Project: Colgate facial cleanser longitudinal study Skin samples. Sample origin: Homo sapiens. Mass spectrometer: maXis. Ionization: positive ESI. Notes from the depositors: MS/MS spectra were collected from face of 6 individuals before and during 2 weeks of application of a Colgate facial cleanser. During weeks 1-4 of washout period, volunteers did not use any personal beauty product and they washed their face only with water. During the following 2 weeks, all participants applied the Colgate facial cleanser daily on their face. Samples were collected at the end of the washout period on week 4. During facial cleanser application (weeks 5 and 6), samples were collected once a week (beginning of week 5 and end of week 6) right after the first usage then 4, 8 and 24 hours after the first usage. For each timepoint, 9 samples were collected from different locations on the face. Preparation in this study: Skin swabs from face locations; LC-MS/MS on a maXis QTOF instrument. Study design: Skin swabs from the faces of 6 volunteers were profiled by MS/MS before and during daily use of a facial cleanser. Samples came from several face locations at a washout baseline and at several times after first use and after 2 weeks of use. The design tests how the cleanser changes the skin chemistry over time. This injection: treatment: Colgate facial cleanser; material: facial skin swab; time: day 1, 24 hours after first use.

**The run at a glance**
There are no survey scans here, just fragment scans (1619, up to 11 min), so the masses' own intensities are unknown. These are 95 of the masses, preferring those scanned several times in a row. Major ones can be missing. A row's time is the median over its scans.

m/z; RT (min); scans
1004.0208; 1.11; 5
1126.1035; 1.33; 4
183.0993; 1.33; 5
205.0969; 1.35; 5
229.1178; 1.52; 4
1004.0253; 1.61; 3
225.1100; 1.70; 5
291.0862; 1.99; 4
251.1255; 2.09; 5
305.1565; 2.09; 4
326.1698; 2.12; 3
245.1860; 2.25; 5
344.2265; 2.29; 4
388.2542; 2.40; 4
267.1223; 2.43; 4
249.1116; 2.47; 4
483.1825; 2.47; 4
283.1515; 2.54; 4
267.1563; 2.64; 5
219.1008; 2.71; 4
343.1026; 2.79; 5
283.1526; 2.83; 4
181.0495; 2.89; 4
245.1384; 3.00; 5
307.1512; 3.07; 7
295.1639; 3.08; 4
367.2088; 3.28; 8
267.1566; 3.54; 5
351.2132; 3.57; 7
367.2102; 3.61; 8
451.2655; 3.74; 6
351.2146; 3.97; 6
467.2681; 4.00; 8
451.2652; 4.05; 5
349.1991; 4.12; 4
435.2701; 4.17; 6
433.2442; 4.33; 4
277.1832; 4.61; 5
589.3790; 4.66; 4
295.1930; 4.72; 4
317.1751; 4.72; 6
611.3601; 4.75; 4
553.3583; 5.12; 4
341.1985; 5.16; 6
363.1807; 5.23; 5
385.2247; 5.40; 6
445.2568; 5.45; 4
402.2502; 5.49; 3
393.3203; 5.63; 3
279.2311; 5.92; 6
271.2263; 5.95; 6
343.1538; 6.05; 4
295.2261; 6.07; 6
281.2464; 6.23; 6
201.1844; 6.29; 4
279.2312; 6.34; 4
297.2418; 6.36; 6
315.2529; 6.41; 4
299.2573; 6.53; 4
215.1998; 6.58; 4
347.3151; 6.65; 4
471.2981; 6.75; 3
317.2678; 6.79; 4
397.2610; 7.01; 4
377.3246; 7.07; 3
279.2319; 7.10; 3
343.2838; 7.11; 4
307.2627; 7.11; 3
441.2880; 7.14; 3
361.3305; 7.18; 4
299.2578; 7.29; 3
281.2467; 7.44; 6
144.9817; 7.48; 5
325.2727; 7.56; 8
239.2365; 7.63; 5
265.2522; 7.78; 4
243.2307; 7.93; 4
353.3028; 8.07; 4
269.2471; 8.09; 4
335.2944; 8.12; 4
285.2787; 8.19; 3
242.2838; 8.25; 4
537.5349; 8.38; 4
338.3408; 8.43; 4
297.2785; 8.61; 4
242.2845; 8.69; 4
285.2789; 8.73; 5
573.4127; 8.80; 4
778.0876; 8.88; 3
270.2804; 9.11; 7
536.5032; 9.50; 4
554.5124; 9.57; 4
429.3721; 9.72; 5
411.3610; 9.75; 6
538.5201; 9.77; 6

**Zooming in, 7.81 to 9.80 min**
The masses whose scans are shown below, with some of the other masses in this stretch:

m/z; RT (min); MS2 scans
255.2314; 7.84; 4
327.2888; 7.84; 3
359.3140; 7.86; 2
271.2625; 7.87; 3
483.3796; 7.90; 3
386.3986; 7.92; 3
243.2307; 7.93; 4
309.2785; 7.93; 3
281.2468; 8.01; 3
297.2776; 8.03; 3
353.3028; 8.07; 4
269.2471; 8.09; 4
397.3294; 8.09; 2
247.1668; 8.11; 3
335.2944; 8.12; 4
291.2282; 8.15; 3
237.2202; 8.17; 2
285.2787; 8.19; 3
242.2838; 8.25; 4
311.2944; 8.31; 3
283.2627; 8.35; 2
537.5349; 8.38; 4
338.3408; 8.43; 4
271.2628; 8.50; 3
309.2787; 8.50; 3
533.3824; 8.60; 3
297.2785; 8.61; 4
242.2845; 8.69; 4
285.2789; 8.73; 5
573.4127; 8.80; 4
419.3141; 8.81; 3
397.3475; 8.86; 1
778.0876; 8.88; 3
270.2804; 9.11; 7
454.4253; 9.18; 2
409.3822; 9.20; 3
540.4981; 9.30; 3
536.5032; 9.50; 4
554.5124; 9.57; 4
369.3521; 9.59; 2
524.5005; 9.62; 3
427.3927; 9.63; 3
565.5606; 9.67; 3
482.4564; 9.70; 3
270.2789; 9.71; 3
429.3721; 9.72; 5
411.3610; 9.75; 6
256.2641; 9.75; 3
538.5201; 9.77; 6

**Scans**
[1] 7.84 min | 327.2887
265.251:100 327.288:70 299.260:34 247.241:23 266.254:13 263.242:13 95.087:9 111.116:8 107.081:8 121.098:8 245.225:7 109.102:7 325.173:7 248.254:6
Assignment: C20H39O3+; most likely C20H38O3 as [M+H]+. No structure assigned.
Peaks: 327.288 C20H39O3+ (precursor); 299.260 C18H35O3+; 265.251 C18H33O+; 247.241 C18H31+; 245.225 C18H29+; 111.116 C8H15+; 109.102 C8H13+

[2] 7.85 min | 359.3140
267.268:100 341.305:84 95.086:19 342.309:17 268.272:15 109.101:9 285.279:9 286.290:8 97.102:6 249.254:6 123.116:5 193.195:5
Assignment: Likely the lipid MG 18:0 (C21H42O4, [M+H]+).
Peaks: 341.305 C21H41O3+; 285.279 C18H37O2+; 267.268 C18H35O+; 193.195 C14H25+; 123.116 C9H15+; 109.101 C8H13+; 97.102 C7H13+; 95.086 C7H11+

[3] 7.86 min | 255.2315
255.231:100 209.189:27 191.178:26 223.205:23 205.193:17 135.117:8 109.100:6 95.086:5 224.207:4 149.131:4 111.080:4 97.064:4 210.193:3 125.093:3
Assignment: Ion formula C16H31O2+; adduct and structure open. Class: Fatty Acyls.
Peaks: 255.231 C16H31O2+ (precursor); 223.205 C15H27O+; 209.189 C14H25O+; 205.193 C15H25+; 191.178 C14H23+; 135.117 C10H15+; 111.080 C7H11O+; 109.100 C8H13+; 97.064 C6H9O+; 95.086 C7H11+

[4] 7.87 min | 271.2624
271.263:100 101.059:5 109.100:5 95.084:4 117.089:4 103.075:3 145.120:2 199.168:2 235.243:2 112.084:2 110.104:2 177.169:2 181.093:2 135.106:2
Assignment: Ion formula C17H35O2+; adduct and structure open.

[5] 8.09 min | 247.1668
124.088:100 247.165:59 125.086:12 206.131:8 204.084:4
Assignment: Ion formula C12H19N6+; adduct and structure open.
Peaks: 247.165 C12H19N6+ (precursor); 124.088 C6H10N3+

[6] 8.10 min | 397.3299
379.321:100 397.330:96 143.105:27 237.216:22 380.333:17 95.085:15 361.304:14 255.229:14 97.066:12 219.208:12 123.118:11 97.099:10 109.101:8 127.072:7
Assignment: Ion formula C24H45O4+; adduct and structure open.
Peaks: 397.330 C24H45O4+ (precursor); 379.321 C24H43O3+; 255.229 C16H31O2+; 123.118 C9H15+; 109.101 C8H13+; 97.066 C6H9O+; 95.085 C7H11+
Candidates for C24H44O4 [M+H]+, with the chance of each: Rickiol E3, CC1CC(O)CC(O)CCCCCCCCCCCCCCCC=CC(=O)O1: 0.07; Rickiol E2, CC(O)CC1CC(O)CCCCCCCCCCCCCCCC=CC(=O)O1: 0.04; other: 0.89

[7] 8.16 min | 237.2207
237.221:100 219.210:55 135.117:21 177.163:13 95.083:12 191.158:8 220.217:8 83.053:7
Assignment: Ion formula C16H29O+; adduct and structure open.
Peaks: 237.221 C16H29O+ (precursor); 219.210 C16H27+; 177.163 C13H21+; 135.117 C10H15+

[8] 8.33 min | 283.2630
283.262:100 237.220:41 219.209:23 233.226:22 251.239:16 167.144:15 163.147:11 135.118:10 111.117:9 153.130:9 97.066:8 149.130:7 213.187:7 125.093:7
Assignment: Ion formula C18H35O2+; adduct and structure open.
Peaks: 283.262 C18H35O2+ (precursor); 237.220 C16H29O+; 233.226 C17H29+; 219.209 C16H27+; 167.144 C11H19O+; 135.118 C10H15+; 111.117 C8H15+

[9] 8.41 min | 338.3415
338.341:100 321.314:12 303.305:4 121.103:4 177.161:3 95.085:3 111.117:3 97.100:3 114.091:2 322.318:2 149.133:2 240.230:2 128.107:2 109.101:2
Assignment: C22H44NO+; most likely C22H43NO as [M+H]+. No structure assigned.
Peaks: 338.341 C22H44NO+ (precursor); 321.314 C22H41O+; 303.305 C22H39+; 149.133 C11H17+; 128.107 C7H14NO+; 114.091 C6H12NO+; 111.117 C8H15+; 109.101 C8H13+; 97.100 C7H13+; 95.085 C7H11+

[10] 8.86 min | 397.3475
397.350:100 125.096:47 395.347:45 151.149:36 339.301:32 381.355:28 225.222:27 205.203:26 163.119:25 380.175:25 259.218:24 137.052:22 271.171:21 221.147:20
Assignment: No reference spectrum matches. No formula scored well.

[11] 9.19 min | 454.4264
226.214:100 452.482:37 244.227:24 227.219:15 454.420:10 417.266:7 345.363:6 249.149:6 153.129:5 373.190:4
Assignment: C28H56NO3+; most likely C28H55NO3 as [M+H]+. No structure assigned.
Peaks: 454.420 C28H56NO3+ (precursor); 244.227 C14H30NO2+; 226.214 C14H28NO+
Candidates for C28H55NO3 [M+H]+, with the chance of each: CCCCCCCCCCCCCC(=O)OCCNC(=O)CCCCCCCCCCC (in silico): 0.16; N-dodecanoyl-N-(2-hydroxyethyl)tetradecanamide, CCCCCCCCCCCCCC(=O)N(CCO)C(=O)CCCCCCCCCCC: 0.04; other: 0.80

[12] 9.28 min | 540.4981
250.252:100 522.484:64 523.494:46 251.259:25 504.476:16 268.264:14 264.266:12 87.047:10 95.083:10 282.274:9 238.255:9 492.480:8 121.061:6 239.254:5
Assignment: Ion formula C33H66NO4+; adduct and structure open.
Peaks: 522.484 C33H64NO3+; 504.476 C33H62NO2+; 492.480 C32H62NO2+; 268.264 C17H34NO+; 264.266 C18H34N+; 250.252 C17H32N+

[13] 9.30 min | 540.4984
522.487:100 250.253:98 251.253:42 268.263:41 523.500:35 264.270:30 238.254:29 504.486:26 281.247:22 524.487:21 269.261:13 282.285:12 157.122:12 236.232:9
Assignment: Ion formula C33H66NO4+; adduct and structure open.
Peaks: 522.487 C33H64NO3+; 281.247 C18H33O2+; 268.263 C17H34NO+; 264.270 C18H34N+; 250.253 C17H32N+; 238.254 C16H32N+; 157.122 C9H17O2+

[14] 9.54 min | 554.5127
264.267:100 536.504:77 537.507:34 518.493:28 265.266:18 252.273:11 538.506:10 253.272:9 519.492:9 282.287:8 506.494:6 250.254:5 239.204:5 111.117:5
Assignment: C34H68NO4+; most likely C34H67NO4 as [M+H]+. No structure assigned.
Peaks: 536.504 C34H66NO3+; 518.493 C34H64NO2+; 506.494 C33H64NO2+; 264.267 C18H34N+; 250.254 C17H32N+; 111.117 C8H15+

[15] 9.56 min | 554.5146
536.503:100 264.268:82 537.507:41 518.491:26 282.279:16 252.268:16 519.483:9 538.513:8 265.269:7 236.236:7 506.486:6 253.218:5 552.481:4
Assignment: C34H68NO4+; most likely C34H67NO4 as [M+H]+. No structure assigned. Class: Organooxygen compounds.
Peaks: 536.503 C34H66NO3+; 518.491 C34H64NO2+; 282.279 C18H36NO+; 264.268 C18H34N+; 252.268 C17H34N+; 236.236 C16H30N+

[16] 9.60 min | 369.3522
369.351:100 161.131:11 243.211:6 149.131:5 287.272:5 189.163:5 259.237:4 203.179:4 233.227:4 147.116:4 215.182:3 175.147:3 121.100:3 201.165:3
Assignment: Ion formula C27H45+; adduct and structure open.
Peaks: 369.351 C27H45+ (precursor); 287.272 C21H35+; 243.211 C18H27+; 233.227 C17H29+; 203.179 C15H23+; 201.165 C15H21+; 189.163 C14H21+; 175.147 C13H19+; 161.131 C12H17+; 149.131 C11H17+; 147.116 C11H15+

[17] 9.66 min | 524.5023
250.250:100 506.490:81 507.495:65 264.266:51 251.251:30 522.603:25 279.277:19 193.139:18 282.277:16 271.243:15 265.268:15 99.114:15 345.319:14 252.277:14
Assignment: ceramide; Cer 18:1;O2/15:0; C33H65NO3; [M+H]+.
Peaks: 506.490 C33H64NO2+; 282.277 C18H36NO+; 271.243 C20H31+

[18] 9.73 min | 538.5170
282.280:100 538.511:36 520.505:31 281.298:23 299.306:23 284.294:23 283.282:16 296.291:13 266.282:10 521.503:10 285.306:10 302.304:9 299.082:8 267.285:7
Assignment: Ion formula C34H68NO3+; adduct and structure open.
Peaks: 520.505 C34H66NO2+; 302.304 C18H40NO2+; 284.294 C18H38NO+; 282.280 C18H36NO+; 266.282 C18H36N+

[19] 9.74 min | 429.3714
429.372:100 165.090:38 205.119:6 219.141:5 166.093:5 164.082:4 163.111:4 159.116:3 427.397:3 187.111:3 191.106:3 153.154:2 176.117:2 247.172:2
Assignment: Ion formula C29H49O2+; adduct and structure open.
Peaks: 429.372 C29H49O2+ (precursor); 191.106 C12H15O2+; 187.111 C13H15O+; 165.090 C10H13O2+; 163.111 C11H15O+; 159.116 C12H15+

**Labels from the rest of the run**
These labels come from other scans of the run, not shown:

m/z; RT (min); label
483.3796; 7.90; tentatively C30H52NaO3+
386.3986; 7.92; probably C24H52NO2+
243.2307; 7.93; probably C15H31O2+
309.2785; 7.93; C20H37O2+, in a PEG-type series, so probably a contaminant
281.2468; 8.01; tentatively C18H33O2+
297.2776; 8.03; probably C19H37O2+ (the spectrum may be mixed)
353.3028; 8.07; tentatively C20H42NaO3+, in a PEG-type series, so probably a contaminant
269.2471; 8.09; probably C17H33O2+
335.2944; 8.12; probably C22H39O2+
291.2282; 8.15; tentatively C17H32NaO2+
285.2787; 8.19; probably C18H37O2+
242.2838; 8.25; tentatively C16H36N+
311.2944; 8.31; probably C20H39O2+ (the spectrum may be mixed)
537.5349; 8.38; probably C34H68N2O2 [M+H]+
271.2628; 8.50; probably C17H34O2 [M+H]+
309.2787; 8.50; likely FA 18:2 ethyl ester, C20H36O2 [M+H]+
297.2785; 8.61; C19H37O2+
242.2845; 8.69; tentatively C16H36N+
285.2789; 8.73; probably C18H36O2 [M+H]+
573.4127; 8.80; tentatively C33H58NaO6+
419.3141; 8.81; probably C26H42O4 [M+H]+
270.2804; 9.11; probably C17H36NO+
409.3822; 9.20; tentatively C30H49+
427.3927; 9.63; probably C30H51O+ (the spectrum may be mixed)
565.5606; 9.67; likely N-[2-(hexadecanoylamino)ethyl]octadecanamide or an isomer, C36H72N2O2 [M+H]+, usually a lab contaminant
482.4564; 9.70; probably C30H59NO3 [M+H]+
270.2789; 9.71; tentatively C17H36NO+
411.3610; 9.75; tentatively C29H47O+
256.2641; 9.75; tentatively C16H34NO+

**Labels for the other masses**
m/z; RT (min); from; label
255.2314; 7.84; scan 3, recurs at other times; C16H31O2+ (perhaps background, or a peak's tail)
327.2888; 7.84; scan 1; probably C20H38O3 [M+H]+
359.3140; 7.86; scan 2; likely MG 18:0, C21H42O4 [M+H]+
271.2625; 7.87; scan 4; probably C17H35O2+
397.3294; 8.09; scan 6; C24H45O4+, in a PEG-type series, so probably a contaminant
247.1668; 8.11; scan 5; C12H19N6+
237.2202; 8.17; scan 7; C16H29O+
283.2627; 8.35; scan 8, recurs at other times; C18H35O2+ (perhaps background, or a peak's tail)
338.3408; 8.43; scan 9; probably C22H43NO [M+H]+
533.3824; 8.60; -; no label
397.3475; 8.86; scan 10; no label
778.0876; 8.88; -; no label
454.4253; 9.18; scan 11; probably C28H55NO3 [M+H]+
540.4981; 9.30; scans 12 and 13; C33H66NO4+
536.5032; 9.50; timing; probably [M+H-H2O]+ of the molecule that gives 554.5124 (C34H67NO4)
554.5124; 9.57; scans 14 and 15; probably C34H67NO4 [M+H]+
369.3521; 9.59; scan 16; C27H45+
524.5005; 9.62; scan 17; Cer 18:1;O2/15:0, C33H65NO3 [M+H]+
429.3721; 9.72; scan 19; C29H49O2+
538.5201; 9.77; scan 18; C34H68NO3+

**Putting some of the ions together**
- At 9.57 min, 2 masses probably come from one molecule, C34H67NO4: 554.5124 [M+H]+ and 536.5032 [M+H-H2O]+.